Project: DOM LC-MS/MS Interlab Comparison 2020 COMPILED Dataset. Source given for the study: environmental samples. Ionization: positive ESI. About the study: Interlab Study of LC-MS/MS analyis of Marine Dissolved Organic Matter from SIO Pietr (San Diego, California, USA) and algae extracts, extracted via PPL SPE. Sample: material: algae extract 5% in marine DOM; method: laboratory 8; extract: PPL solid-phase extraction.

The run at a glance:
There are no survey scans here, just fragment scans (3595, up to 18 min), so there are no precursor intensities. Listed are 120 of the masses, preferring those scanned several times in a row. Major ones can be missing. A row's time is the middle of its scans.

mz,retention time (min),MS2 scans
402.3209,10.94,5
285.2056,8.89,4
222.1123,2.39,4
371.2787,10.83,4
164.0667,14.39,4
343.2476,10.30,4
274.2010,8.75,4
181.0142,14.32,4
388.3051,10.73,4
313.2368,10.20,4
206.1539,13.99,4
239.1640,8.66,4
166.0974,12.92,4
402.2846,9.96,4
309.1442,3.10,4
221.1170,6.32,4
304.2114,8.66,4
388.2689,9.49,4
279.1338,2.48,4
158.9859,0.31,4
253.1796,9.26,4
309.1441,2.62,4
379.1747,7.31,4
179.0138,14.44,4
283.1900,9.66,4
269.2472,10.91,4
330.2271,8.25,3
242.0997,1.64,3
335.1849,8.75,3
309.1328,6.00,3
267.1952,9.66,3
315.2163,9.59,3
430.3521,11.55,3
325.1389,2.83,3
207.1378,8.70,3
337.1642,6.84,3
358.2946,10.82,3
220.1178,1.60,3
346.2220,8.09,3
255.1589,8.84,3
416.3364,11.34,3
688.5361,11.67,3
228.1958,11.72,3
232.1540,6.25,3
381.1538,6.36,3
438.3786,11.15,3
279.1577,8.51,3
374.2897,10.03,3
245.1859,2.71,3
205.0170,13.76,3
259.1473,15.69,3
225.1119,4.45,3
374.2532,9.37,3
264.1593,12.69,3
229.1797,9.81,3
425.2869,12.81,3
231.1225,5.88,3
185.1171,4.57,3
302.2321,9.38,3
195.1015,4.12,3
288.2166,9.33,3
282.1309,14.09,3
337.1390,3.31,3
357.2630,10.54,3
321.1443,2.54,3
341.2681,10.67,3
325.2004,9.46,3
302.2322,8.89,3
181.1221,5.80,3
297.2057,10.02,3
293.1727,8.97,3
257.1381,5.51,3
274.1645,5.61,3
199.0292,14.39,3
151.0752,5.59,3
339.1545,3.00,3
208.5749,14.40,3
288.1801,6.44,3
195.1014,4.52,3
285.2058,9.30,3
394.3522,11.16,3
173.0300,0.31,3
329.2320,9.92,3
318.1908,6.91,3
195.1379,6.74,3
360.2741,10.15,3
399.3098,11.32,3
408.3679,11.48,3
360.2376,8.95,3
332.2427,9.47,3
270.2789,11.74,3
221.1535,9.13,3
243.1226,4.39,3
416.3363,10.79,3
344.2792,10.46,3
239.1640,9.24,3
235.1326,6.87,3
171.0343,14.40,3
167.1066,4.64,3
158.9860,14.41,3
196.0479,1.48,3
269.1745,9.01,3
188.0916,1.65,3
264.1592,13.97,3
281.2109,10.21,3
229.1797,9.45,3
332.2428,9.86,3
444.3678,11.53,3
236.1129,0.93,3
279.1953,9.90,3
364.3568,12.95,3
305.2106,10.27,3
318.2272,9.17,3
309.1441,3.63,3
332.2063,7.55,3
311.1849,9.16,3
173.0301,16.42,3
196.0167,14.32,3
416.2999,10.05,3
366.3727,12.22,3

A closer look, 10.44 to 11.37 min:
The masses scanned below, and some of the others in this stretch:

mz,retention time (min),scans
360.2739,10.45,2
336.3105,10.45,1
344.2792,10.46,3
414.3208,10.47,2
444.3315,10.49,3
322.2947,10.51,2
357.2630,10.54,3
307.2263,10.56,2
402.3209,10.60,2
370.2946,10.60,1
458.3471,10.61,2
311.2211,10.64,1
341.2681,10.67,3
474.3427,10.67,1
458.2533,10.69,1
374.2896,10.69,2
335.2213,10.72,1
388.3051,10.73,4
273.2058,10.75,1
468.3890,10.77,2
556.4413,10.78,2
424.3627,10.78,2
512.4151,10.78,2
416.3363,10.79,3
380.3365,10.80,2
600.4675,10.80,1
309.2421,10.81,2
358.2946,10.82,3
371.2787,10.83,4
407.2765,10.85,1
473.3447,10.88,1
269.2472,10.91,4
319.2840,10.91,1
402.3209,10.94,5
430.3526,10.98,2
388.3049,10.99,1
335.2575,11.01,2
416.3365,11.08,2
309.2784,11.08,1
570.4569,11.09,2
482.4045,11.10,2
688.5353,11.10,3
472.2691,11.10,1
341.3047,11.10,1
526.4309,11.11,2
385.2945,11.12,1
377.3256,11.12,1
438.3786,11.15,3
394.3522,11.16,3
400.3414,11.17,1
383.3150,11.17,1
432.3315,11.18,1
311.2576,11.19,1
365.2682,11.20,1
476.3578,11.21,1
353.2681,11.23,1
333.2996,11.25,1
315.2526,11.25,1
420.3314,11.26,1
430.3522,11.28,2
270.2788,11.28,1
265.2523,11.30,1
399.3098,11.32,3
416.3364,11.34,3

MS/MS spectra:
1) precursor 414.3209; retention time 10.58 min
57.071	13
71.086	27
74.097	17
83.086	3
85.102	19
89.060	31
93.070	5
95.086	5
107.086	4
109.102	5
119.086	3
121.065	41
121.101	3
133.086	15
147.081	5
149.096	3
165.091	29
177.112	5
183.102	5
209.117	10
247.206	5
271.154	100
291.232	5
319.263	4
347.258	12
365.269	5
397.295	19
Composition C23H44NO5+; not identified further.
Peak formulas, by exact mass:
- m/z 57.071 C4H9+
- m/z 71.086 C5H11+
- m/z 85.102 C6H13+
- m/z 93.070 C7H9+
- m/z 95.086 C7H11+
- m/z 109.102 C8H13+
- m/z 121.065 C8H9O+
- m/z 147.081 C10H11O+
- m/z 165.091 C10H13O2+
- m/z 183.102 C10H15O3+
- m/z 209.117 C12H17O3+
- m/z 271.154 C14H23O5+
- m/z 365.269 C22H37O4+
- m/z 397.295 C23H41O5+ loss of NH3

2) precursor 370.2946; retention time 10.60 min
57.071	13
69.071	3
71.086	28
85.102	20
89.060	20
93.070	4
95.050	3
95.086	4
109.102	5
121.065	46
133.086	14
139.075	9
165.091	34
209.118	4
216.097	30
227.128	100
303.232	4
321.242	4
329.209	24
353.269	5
Ion C21H40NO4+, likely [M+NH4]+ of C21H36O4; structure open. Likely class: Phenol ethers.
Ranked candidates for C21H36O4 [M+NH4]+:
- CCCCCCC(C)(C)c1ccc(OCCOCCOCCO)cc1 (0.29)
- none of these (0.71)
Peak formulas, by exact mass:
- m/z 57.071 C4H9+
- m/z 71.086 C5H11+
- m/z 85.102 C6H13+
- m/z 93.070 C7H9+
- m/z 95.086 C7H11+
- m/z 109.102 C8H13+
- m/z 121.065 C8H9O+
- m/z 139.075 C8H11O2+
- m/z 165.091 C10H13O2+
- m/z 227.128 C12H19O4+
- m/z 321.242 C20H33O3+
- m/z 353.269 C21H37O4+ loss of NH3

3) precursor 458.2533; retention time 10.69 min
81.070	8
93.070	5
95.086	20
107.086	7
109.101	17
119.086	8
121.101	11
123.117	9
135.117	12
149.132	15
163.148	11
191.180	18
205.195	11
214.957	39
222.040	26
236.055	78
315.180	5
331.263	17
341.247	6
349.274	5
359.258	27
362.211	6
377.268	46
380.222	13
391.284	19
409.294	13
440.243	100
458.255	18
Composition C26H36NO6+; not identified further.
Peak formulas, by exact mass:
- m/z 81.070 C6H9+
- m/z 93.070 C7H9+
- m/z 95.086 C7H11+
- m/z 107.086 C8H11+
- m/z 109.101 C8H13+
- m/z 119.086 C9H11+
- m/z 121.101 C9H13+
- m/z 123.117 C9H15+
- m/z 135.117 C10H15+
- m/z 149.132 C11H17+
- m/z 163.148 C12H19+
- m/z 191.180 C14H23+
- m/z 205.195 C15H25+
- m/z 222.040 C10H8NO5+
- m/z 236.055 C11H10NO5+
- m/z 315.180 C16H27O6+
- m/z 362.211 C24H28NO2+
- m/z 380.222 C24H30NO3+ loss of C2H6O3
- m/z 440.243 C26H34NO5+ loss of H2O
- m/z 458.255 C26H36NO6+ precursor

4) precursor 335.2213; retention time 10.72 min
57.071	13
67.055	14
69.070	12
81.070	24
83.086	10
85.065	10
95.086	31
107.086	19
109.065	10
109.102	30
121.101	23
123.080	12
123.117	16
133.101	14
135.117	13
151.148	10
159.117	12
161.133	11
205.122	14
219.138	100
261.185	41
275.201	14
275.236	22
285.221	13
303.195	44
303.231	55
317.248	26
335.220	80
Composition C20H31O4+; not identified further.
Peak formulas, by exact mass:
- m/z 57.071 C4H9+
- m/z 67.055 C5H7+
- m/z 69.070 C5H9+
- m/z 81.070 C6H9+
- m/z 83.086 C6H11+
- m/z 85.065 C5H9O+
- m/z 95.086 C7H11+
- m/z 107.086 C8H11+
- m/z 109.065 C7H9O+
- m/z 109.102 C8H13+
- m/z 121.101 C9H13+
- m/z 123.080 C8H11O+
- m/z 123.117 C9H15+
- m/z 133.101 C10H13+
- m/z 135.117 C10H15+
- m/z 151.148 C11H19+
- m/z 159.117 C12H15+
- m/z 161.133 C12H17+
- m/z 205.122 C13H17O2+
- m/z 219.138 C14H19O2+
- m/z 261.185 C17H25O2+ loss of C3H6O2
- m/z 275.201 C18H27O2+ loss of C2H4O2
- m/z 303.195 C19H27O3+ loss of CH4O
- m/z 335.220 C20H31O4+ precursor

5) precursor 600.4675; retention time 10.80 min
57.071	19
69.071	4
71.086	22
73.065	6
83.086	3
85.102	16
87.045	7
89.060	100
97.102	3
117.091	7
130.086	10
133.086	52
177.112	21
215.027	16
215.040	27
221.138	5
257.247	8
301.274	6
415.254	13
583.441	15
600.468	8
Composition C30H66NO10+; not identified further.
Peak formulas, by exact mass:
- m/z 57.071 C4H9+
- m/z 69.071 C5H9+
- m/z 71.086 C5H11+
- m/z 73.065 C4H9O+
- m/z 85.102 C6H13+
- m/z 87.045 C4H7O2+
- m/z 89.060 C4H9O2+
- m/z 117.091 C6H13O2+
- m/z 133.086 C6H13O3+
- m/z 177.112 C8H17O4+
- m/z 215.040 C5H11O9+
- m/z 221.138 C10H21O5+
- m/z 301.274 C18H37O3+
- m/z 415.254 C18H39O10+
- m/z 583.441 C30H63O10+ loss of NH3
- m/z 600.468 C30H66NO10+ precursor

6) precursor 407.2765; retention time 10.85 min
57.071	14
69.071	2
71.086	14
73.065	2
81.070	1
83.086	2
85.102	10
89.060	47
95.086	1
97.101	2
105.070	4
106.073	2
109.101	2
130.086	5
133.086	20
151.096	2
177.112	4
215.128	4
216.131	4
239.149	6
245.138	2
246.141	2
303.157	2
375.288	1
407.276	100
Ion C22H40NaO5+, likely [M+Na]+ of C22H40O5; structure open. This ion alone may not settle the call.
Peak formulas, by exact mass:
- m/z 57.071 C4H9+
- m/z 69.071 C5H9+
- m/z 71.086 C5H11+
- m/z 83.086 C6H11+
- m/z 85.102 C6H13+
- m/z 105.070 C8H9+
- m/z 215.128 C11H19O4+
- m/z 407.276 C22H40NaO5+ precursor

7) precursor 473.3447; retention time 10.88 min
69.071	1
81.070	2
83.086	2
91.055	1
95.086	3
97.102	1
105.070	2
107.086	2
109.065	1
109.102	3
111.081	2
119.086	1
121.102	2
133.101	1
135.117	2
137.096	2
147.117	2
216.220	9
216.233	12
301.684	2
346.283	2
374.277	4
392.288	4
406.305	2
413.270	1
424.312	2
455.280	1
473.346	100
Composition C24H50NaO7+; not identified further. This ion alone may not settle the call.

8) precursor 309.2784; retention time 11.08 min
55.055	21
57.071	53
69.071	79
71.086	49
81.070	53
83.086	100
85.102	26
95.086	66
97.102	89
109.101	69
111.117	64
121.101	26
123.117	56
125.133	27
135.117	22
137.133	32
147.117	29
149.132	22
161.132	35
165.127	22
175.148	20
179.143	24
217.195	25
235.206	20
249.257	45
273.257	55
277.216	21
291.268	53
Composition C20H37O2+; not identified further.
Peak formulas, by exact mass:
- m/z 55.055 C4H7+
- m/z 57.071 C4H9+
- m/z 69.071 C5H9+
- m/z 71.086 C5H11+
- m/z 81.070 C6H9+
- m/z 83.086 C6H11+
- m/z 85.102 C6H13+
- m/z 95.086 C7H11+
- m/z 97.102 C7H13+
- m/z 109.101 C8H13+
- m/z 111.117 C8H15+
- m/z 121.101 C9H13+
- m/z 123.117 C9H15+
- m/z 125.133 C9H17+
- m/z 135.117 C10H15+
- m/z 137.133 C10H17+
- m/z 147.117 C11H15+
- m/z 149.132 C11H17+
- m/z 161.132 C12H17+
- m/z 165.127 C11H17O+
- m/z 179.143 C12H19O+
- m/z 235.206 C16H27O+ loss of C4H10O
- m/z 249.257 C18H33+ loss of C2H4O2
- m/z 273.257 C20H33+ loss of 2 H2O

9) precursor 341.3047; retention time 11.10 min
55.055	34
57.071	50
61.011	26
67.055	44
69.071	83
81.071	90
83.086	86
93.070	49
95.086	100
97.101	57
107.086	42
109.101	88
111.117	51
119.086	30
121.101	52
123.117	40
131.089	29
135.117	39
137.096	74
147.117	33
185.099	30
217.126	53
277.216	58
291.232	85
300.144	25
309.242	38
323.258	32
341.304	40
Ion C21H41O3+, likely [M+H]+ of C21H40O3; structure open.
Peak formulas, by exact mass:
- m/z 55.055 C4H7+
- m/z 57.071 C4H9+
- m/z 67.055 C5H7+
- m/z 69.071 C5H9+
- m/z 81.071 C6H9+
- m/z 83.086 C6H11+
- m/z 93.070 C7H9+
- m/z 95.086 C7H11+
- m/z 97.101 C7H13+
- m/z 107.086 C8H11+
- m/z 109.101 C8H13+
- m/z 111.117 C8H15+
- m/z 119.086 C9H11+
- m/z 121.101 C9H13+
- m/z 123.117 C9H15+
- m/z 135.117 C10H15+
- m/z 137.096 C9H13O+
- m/z 147.117 C11H15+
- m/z 341.304 C21H41O3+ precursor

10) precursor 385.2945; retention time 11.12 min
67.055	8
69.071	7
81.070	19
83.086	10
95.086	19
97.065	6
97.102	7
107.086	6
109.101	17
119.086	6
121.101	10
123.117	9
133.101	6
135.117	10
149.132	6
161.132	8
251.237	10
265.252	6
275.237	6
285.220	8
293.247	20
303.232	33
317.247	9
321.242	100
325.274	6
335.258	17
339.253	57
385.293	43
Composition C22H41O5+; not identified further.
Peak formulas, by exact mass:
- m/z 67.055 C5H7+
- m/z 69.071 C5H9+
- m/z 81.070 C6H9+
- m/z 83.086 C6H11+
- m/z 95.086 C7H11+
- m/z 97.065 C6H9O+
- m/z 97.102 C7H13+
- m/z 107.086 C8H11+
- m/z 109.101 C8H13+
- m/z 119.086 C9H11+
- m/z 121.101 C9H13+
- m/z 123.117 C9H15+
- m/z 133.101 C10H13+
- m/z 135.117 C10H15+
- m/z 149.132 C11H17+
- m/z 161.132 C12H17+
- m/z 251.237 C17H31O+
- m/z 265.252 C18H33O+
- m/z 275.237 C19H31O+
- m/z 293.247 C19H33O2+ loss of C3H8O3
- m/z 303.232 C20H31O2+
- m/z 317.247 C21H33O2+
- m/z 321.242 C20H33O3+
- m/z 325.274 C20H37O3+ loss of C2H4O2
- m/z 335.258 C21H35O3+
- m/z 339.253 C20H35O4+ loss of C2H6O
- m/z 385.293 C22H41O5+ precursor

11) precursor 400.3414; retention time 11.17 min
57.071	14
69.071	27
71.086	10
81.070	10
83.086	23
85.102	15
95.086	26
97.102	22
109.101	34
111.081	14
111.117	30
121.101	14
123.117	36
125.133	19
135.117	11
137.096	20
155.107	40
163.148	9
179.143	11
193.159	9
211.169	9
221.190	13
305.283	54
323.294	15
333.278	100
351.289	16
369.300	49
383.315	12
Ion C23H46NO4+, likely [M+NH4]+ of C23H42O4; structure open.
Peak formulas, by exact mass:
- m/z 57.071 C4H9+
- m/z 69.071 C5H9+
- m/z 71.086 C5H11+
- m/z 81.070 C6H9+
- m/z 83.086 C6H11+
- m/z 85.102 C6H13+
- m/z 95.086 C7H11+
- m/z 97.102 C7H13+
- m/z 109.101 C8H13+
- m/z 111.081 C7H11O+
- m/z 111.117 C8H15+
- m/z 121.101 C9H13+
- m/z 123.117 C9H15+
- m/z 125.133 C9H17+
- m/z 135.117 C10H15+
- m/z 137.096 C9H13O+
- m/z 155.107 C9H15O2+
- m/z 163.148 C12H19+
- m/z 179.143 C12H19O+
- m/z 193.159 C13H21O+
- m/z 211.169 C13H23O2+
- m/z 333.278 C22H37O2+
- m/z 351.289 C22H39O3+
- m/z 369.300 C22H41O4+ loss of CH5N

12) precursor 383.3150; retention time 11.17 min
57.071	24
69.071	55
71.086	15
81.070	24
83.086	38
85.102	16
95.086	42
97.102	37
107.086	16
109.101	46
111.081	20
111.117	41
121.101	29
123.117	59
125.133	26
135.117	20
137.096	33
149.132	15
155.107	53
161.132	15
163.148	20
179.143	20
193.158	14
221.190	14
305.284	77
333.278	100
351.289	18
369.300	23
Appears at about the same time as scan 11, and together they fit one molecule, C23H42O4, as [M+NH4]+ there and [M+H]+ here. The ion is then C23H43O4+.
Peak formulas, by exact mass:
- m/z 57.071 C4H9+
- m/z 69.071 C5H9+
- m/z 71.086 C5H11+
- m/z 81.070 C6H9+
- m/z 83.086 C6H11+
- m/z 85.102 C6H13+
- m/z 95.086 C7H11+
- m/z 97.102 C7H13+
- m/z 107.086 C8H11+
- m/z 109.101 C8H13+
- m/z 111.081 C7H11O+
- m/z 111.117 C8H15+
- m/z 121.101 C9H13+
- m/z 123.117 C9H15+
- m/z 125.133 C9H17+
- m/z 135.117 C10H15+
- m/z 137.096 C9H13O+
- m/z 149.132 C11H17+
- m/z 155.107 C9H15O2+
- m/z 161.132 C12H17+
- m/z 163.148 C12H19+
- m/z 179.143 C12H19O+
- m/z 333.278 C22H37O2+
- m/z 351.289 C22H39O3+ loss of CH4O

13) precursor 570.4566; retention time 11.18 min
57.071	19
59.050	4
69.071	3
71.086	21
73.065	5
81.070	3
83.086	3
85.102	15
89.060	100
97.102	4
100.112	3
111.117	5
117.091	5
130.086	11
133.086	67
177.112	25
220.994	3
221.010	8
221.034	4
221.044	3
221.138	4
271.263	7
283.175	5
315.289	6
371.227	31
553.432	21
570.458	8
Composition C29H64NO9+; not identified further. Likely class: Organooxygen compounds.
Peak formulas, by exact mass:
- m/z 57.071 C4H9+
- m/z 59.050 C3H7O+
- m/z 71.086 C5H11+
- m/z 73.065 C4H9O+
- m/z 85.102 C6H13+
- m/z 89.060 C4H9O2+
- m/z 97.102 C7H13+
- m/z 111.117 C8H15+
- m/z 117.091 C6H13O2+
- m/z 133.086 C6H13O3+
- m/z 177.112 C8H17O4+
- m/z 271.263 C17H35O2+
- m/z 283.175 C12H27O7+
- m/z 371.227 C16H35O9+
- m/z 553.432 C29H61O9+ loss of NH3
- m/z 570.458 C29H64NO9+ precursor

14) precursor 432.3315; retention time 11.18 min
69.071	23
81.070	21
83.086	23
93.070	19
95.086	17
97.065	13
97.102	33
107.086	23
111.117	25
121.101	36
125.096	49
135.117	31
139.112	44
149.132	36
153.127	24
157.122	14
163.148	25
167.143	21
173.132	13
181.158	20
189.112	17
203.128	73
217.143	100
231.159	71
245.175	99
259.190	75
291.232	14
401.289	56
Composition C23H46NO6+; not identified further.
Peak formulas, by exact mass:
- m/z 69.071 C5H9+
- m/z 81.070 C6H9+
- m/z 83.086 C6H11+
- m/z 93.070 C7H9+
- m/z 95.086 C7H11+
- m/z 97.065 C6H9O+
- m/z 97.102 C7H13+
- m/z 107.086 C8H11+
- m/z 111.117 C8H15+
- m/z 121.101 C9H13+
- m/z 125.096 C8H13O+
- m/z 135.117 C10H15+
- m/z 139.112 C9H15O+
- m/z 149.132 C11H17+
- m/z 153.127 C10H17O+
- m/z 157.122 C9H17O2+
- m/z 163.148 C12H19+
- m/z 167.143 C11H19O+
- m/z 173.132 C13H17+
- m/z 181.158 C12H21O+
- m/z 189.112 C9H17O4+
- m/z 203.128 C10H19O4+
- m/z 217.143 C11H21O4+
- m/z 231.159 C12H23O4+
- m/z 245.175 C13H25O4+
- m/z 259.190 C14H27O4+
- m/z 401.289 C22H41O6+ loss of CH5N

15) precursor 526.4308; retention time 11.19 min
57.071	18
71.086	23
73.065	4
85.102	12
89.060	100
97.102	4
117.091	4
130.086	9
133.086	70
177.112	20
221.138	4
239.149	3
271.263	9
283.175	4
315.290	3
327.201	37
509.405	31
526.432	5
Ion C27H60NO8+, likely [M+NH4]+ of C27H56O8; structure open.
Ranked candidates for C27H56O8 [M+NH4]+:
- CCCCCCCCCCCCCOCCOCCOCCOCCOCCOCCOCCO (0.19)
- CCCCCCCCCCCC(C)OCCOCCOCCOCCOCCOCCOCCO (in silico) (0.10)
- none of these (0.71)
Peak formulas, by exact mass:
- m/z 57.071 C4H9+
- m/z 71.086 C5H11+
- m/z 73.065 C4H9O+
- m/z 85.102 C6H13+
- m/z 271.263 C17H35O2+
- m/z 327.201 C14H31O8+
- m/z 509.405 C27H57O8+ loss of NH3
- m/z 526.432 C27H60NO8+ precursor

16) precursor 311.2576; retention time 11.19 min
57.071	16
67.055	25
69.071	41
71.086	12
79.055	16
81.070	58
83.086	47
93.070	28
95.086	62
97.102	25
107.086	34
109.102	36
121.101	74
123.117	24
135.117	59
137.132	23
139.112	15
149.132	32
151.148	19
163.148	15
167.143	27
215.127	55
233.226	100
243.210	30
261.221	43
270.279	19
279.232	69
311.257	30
Composition C19H35O3+; not identified further.
Peak formulas, by exact mass:
- m/z 57.071 C4H9+
- m/z 67.055 C5H7+
- m/z 69.071 C5H9+
- m/z 71.086 C5H11+
- m/z 79.055 C6H7+
- m/z 81.070 C6H9+
- m/z 83.086 C6H11+
- m/z 93.070 C7H9+
- m/z 95.086 C7H11+
- m/z 97.102 C7H13+
- m/z 107.086 C8H11+
- m/z 109.102 C8H13+
- m/z 121.101 C9H13+
- m/z 123.117 C9H15+
- m/z 135.117 C10H15+
- m/z 137.132 C10H17+
- m/z 139.112 C9H15O+
- m/z 149.132 C11H17+
- m/z 151.148 C11H19+
- m/z 163.148 C12H19+
- m/z 167.143 C11H19O+
- m/z 233.226 C17H29+ loss of C2H6O3
- m/z 243.210 C18H27+
- m/z 261.221 C18H29O+
- m/z 279.232 C18H31O2+ loss of CH4O
- m/z 311.257 C19H35O3+ precursor

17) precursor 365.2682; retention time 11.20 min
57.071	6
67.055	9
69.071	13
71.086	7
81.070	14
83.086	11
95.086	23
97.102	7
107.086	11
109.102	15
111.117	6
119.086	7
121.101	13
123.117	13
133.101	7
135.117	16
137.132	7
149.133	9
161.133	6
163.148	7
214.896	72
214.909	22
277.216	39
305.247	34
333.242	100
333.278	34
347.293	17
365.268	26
Composition C22H37O4+; not identified further.
Peak formulas, by exact mass:
- m/z 57.071 C4H9+
- m/z 67.055 C5H7+
- m/z 69.071 C5H9+
- m/z 71.086 C5H11+
- m/z 81.070 C6H9+
- m/z 83.086 C6H11+
- m/z 95.086 C7H11+
- m/z 97.102 C7H13+
- m/z 107.086 C8H11+
- m/z 109.102 C8H13+
- m/z 111.117 C8H15+
- m/z 119.086 C9H11+
- m/z 121.101 C9H13+
- m/z 123.117 C9H15+
- m/z 133.101 C10H13+
- m/z 135.117 C10H15+
- m/z 137.132 C10H17+
- m/z 149.133 C11H17+
- m/z 161.133 C12H17+
- m/z 163.148 C12H19+
- m/z 277.216 C18H29O2+ loss of C4H8O2
- m/z 305.247 C20H33O2+ loss of C2H4O2
- m/z 333.242 C21H33O3+ loss of CH4O
- m/z 365.268 C22H37O4+ precursor

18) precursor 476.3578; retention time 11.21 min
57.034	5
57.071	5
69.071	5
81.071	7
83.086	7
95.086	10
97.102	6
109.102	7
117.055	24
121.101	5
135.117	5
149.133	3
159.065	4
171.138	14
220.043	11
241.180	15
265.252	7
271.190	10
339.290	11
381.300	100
Ion C25H50NO7+, likely [M+NH4]+ of C25H46O7; structure open.
Ranked candidates for C25H46O7 [M+NH4]+:
- CCCCCCCCCCCCCCCC(CC(=O)OC(CO)COC(C)=O)OC(C)=O (0.09)
- none of these (0.91)
Peak formulas, by exact mass:
- m/z 57.034 C3H5O+
- m/z 57.071 C4H9+
- m/z 69.071 C5H9+
- m/z 81.071 C6H9+
- m/z 83.086 C6H11+
- m/z 95.086 C7H11+
- m/z 97.102 C7H13+
- m/z 109.102 C8H13+
- m/z 117.055 C5H9O3+
- m/z 121.101 C9H13+
- m/z 135.117 C10H15+
- m/z 171.138 C10H19O2+
- m/z 241.180 C14H25O3+
- m/z 265.252 C18H33O+
- m/z 271.190 C15H27O4+
- m/z 339.290 C21H39O3+
- m/z 381.300 C23H41O4+

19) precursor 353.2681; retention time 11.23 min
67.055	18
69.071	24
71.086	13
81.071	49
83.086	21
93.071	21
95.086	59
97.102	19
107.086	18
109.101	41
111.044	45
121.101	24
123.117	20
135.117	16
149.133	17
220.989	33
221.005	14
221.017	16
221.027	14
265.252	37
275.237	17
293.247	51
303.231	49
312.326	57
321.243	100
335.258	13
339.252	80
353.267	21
Composition C21H37O4+; not identified further.
Peak formulas, by exact mass:
- m/z 67.055 C5H7+
- m/z 69.071 C5H9+
- m/z 71.086 C5H11+
- m/z 81.071 C6H9+
- m/z 83.086 C6H11+
- m/z 93.071 C7H9+
- m/z 95.086 C7H11+
- m/z 97.102 C7H13+
- m/z 107.086 C8H11+
- m/z 109.101 C8H13+
- m/z 111.044 C6H7O2+
- m/z 121.101 C9H13+
- m/z 123.117 C9H15+
- m/z 135.117 C10H15+
- m/z 149.133 C11H17+
- m/z 265.252 C18H33O+ loss of C3H4O3
- m/z 275.237 C19H31O+ loss of C2H6O3
- m/z 321.243 C20H33O3+ loss of CH4O
- m/z 335.258 C21H35O3+ loss of H2O
- m/z 353.267 C21H37O4+ precursor

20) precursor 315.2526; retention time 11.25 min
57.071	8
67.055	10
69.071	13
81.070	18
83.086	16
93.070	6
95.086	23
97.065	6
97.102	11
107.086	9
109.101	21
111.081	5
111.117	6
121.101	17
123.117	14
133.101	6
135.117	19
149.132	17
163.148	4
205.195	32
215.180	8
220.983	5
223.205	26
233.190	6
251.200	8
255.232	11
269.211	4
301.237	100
Ion C18H35O4+, likely [M+H]+ of C18H34O4; structure open.
Peak formulas, by exact mass:
- m/z 57.071 C4H9+
- m/z 67.055 C5H7+
- m/z 69.071 C5H9+
- m/z 81.070 C6H9+
- m/z 83.086 C6H11+
- m/z 93.070 C7H9+
- m/z 95.086 C7H11+
- m/z 97.065 C6H9O+
- m/z 97.102 C7H13+
- m/z 107.086 C8H11+
- m/z 109.101 C8H13+
- m/z 111.081 C7H11O+
- m/z 111.117 C8H15+
- m/z 121.101 C9H13+
- m/z 123.117 C9H15+
- m/z 133.101 C10H13+
- m/z 135.117 C10H15+
- m/z 149.132 C11H17+
- m/z 163.148 C12H19+
- m/z 205.195 C15H25+
- m/z 215.180 C16H23+
- m/z 223.205 C15H27O+ loss of C3H8O3
- m/z 233.190 C16H25O+
- m/z 251.200 C16H27O2+
- m/z 255.232 C16H31O2+ loss of C2H4O2
- m/z 269.211 C16H29O3+ loss of C2H6O
- m/z 301.237 C17H33O4+ loss of CH2

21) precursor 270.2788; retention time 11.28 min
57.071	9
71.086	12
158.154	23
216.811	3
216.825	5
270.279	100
Ion C17H36NO+, likely [M+H]+ of C17H35NO; structure open.
Ranked candidates for C17H35NO [M+H]+:
- N,N-bis(2-ethylhexyl)formamide, CCCCC(CC)CN(C=O)CC(CC)CCCC (0.28)
- N,N-dioctylformamide, CCCCCCCCN(C=O)CCCCCCCC (0.06)
- N-octylnonanamide, CCCCCCCCNC(=O)CCCCCCCC (0.04)
- none of these (0.62)
Peak formulas, by exact mass:
- m/z 57.071 C4H9+
- m/z 71.086 C5H11+
- m/z 158.154 C9H20NO+
- m/z 270.279 C17H36NO+ precursor

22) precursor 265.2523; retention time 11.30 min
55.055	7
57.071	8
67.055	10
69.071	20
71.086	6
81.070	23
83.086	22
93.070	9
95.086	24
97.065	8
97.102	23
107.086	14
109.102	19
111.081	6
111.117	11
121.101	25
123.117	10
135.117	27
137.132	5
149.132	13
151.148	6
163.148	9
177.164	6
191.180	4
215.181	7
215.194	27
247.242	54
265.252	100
Composition C18H33O+; not identified further.
Peak formulas, by exact mass:
- m/z 55.055 C4H7+
- m/z 57.071 C4H9+
- m/z 67.055 C5H7+
- m/z 69.071 C5H9+
- m/z 71.086 C5H11+
- m/z 81.070 C6H9+
- m/z 83.086 C6H11+
- m/z 93.070 C7H9+
- m/z 95.086 C7H11+
- m/z 97.065 C6H9O+
- m/z 97.102 C7H13+
- m/z 107.086 C8H11+
- m/z 109.102 C8H13+
- m/z 111.081 C7H11O+
- m/z 111.117 C8H15+
- m/z 121.101 C9H13+
- m/z 123.117 C9H15+
- m/z 135.117 C10H15+
- m/z 137.132 C10H17+
- m/z 149.132 C11H17+
- m/z 151.148 C11H19+
- m/z 163.148 C12H19+
- m/z 177.164 C13H21+ loss of C5H12O
- m/z 191.180 C14H23+ loss of C4H10O
- m/z 247.242 C18H31+ loss of H2O
- m/z 265.252 C18H33O+ precursor

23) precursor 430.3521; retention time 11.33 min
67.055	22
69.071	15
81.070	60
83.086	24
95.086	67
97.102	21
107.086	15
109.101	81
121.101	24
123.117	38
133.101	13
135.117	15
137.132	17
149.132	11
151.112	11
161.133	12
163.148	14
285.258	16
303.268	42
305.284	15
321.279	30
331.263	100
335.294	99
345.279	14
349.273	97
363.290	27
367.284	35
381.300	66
Ion C24H48NO5+, likely [M+NH4]+ of C24H44O5; structure open.
Peak formulas, by exact mass:
- m/z 67.055 C5H7+
- m/z 69.071 C5H9+
- m/z 81.070 C6H9+
- m/z 83.086 C6H11+
- m/z 95.086 C7H11+
- m/z 97.102 C7H13+
- m/z 107.086 C8H11+
- m/z 109.101 C8H13+
- m/z 121.101 C9H13+
- m/z 123.117 C9H15+
- m/z 133.101 C10H13+
- m/z 135.117 C10H15+
- m/z 137.132 C10H17+
- m/z 149.132 C11H17+
- m/z 151.112 C10H15O+
- m/z 161.133 C12H17+
- m/z 163.148 C12H19+
- m/z 285.258 C21H33+
- m/z 303.268 C21H35O+
- m/z 305.284 C21H37O+
- m/z 321.279 C21H37O2+
- m/z 331.263 C22H35O2+
- m/z 335.294 C22H39O2+
- m/z 345.279 C23H37O2+
- m/z 363.290 C23H39O3+
- m/z 381.300 C23H41O4+

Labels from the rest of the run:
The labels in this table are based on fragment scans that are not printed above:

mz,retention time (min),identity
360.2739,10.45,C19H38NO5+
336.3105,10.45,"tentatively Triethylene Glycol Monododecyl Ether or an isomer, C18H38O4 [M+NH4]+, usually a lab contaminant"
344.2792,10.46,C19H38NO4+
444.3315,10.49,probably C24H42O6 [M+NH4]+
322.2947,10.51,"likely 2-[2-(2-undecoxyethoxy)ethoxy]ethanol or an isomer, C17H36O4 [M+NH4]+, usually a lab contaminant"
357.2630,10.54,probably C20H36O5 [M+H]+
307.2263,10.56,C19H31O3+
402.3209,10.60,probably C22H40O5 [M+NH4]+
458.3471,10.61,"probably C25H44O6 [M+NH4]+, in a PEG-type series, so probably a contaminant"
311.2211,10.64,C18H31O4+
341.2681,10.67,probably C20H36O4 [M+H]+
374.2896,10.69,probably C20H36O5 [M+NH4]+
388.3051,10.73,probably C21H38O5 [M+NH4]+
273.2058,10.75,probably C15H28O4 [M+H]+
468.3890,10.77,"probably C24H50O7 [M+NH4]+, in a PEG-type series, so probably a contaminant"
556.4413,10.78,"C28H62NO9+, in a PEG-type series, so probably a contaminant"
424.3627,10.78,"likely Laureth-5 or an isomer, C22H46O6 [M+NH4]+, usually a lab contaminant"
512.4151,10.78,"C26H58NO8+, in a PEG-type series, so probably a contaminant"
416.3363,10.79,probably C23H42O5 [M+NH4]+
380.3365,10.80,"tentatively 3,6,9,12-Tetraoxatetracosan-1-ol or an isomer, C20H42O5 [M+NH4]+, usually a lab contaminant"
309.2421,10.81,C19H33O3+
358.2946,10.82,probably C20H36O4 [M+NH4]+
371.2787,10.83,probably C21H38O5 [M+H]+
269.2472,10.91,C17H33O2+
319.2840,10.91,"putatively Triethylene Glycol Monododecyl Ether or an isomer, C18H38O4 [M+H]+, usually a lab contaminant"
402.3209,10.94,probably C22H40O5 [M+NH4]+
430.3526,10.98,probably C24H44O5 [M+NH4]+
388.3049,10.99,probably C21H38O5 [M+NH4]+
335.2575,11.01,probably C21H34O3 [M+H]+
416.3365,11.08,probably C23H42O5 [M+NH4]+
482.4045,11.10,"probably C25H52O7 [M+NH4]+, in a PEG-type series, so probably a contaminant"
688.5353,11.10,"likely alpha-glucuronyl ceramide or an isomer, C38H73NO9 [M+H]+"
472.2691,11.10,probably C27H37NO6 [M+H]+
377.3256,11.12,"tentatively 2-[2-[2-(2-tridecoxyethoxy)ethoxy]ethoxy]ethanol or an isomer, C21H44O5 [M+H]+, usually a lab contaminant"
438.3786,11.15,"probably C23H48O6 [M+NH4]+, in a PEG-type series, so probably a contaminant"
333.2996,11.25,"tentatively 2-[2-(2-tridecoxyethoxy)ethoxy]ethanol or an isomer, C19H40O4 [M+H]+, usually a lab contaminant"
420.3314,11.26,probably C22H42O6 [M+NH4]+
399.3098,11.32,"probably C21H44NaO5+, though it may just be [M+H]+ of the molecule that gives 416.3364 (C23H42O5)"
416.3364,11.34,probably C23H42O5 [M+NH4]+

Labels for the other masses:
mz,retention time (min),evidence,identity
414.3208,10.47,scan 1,"C23H44NO5+, in a PEG-type series, so probably a contaminant"
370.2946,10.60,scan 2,"probably C21H36O4 [M+NH4]+, in a PEG-type series, so probably a contaminant"
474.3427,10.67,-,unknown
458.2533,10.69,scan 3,C26H36NO6+
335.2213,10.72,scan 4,C20H31O4+
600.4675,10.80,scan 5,"C30H66NO10+, in a PEG-type series, so probably a contaminant"
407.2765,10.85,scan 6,probably C22H40O5 [M+Na]+
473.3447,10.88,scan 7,probably C24H50NaO7+
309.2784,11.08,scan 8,C20H37O2+
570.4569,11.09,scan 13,"C29H64NO9+, in a PEG-type series, so probably a contaminant"
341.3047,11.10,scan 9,probably C21H40O3 [M+H]+
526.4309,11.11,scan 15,"probably C27H56O8 [M+NH4]+, in a PEG-type series, so probably a contaminant"
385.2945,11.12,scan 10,C22H41O5+
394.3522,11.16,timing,"probably [M+NH4]+ of the molecule that gives 377.3256 (C21H44O5), usually a lab contaminant"
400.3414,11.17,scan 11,probably C23H42O4 [M+NH4]+
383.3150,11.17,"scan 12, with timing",probably [M+H]+ of the molecule that gives 400.3414 (C23H42O4)
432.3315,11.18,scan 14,C23H46NO6+
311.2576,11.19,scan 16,C19H35O3+
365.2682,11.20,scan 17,C22H37O4+
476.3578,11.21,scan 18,probably C25H46O7 [M+NH4]+
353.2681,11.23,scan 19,C21H37O4+
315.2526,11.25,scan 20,probably C18H34O4 [M+H]+
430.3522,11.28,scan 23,probably C24H44O5 [M+NH4]+
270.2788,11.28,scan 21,probably C17H35NO [M+H]+
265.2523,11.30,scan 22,C18H33O+

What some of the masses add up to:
- At 11.12 min, 2 masses probably come from one molecule, tentatively 2-[2-[2-(2-tridecoxyethoxy)ethoxy]ethoxy]ethanol or an isomer (C21H44O5), usually a lab contaminant: 377.3256 [M+H]+ and 394.3522 [M+NH4]+.
- At 11.17 min, 2 masses probably come from one molecule, C23H42O4: 400.3414 [M+NH4]+ and 383.3150 [M+H]+.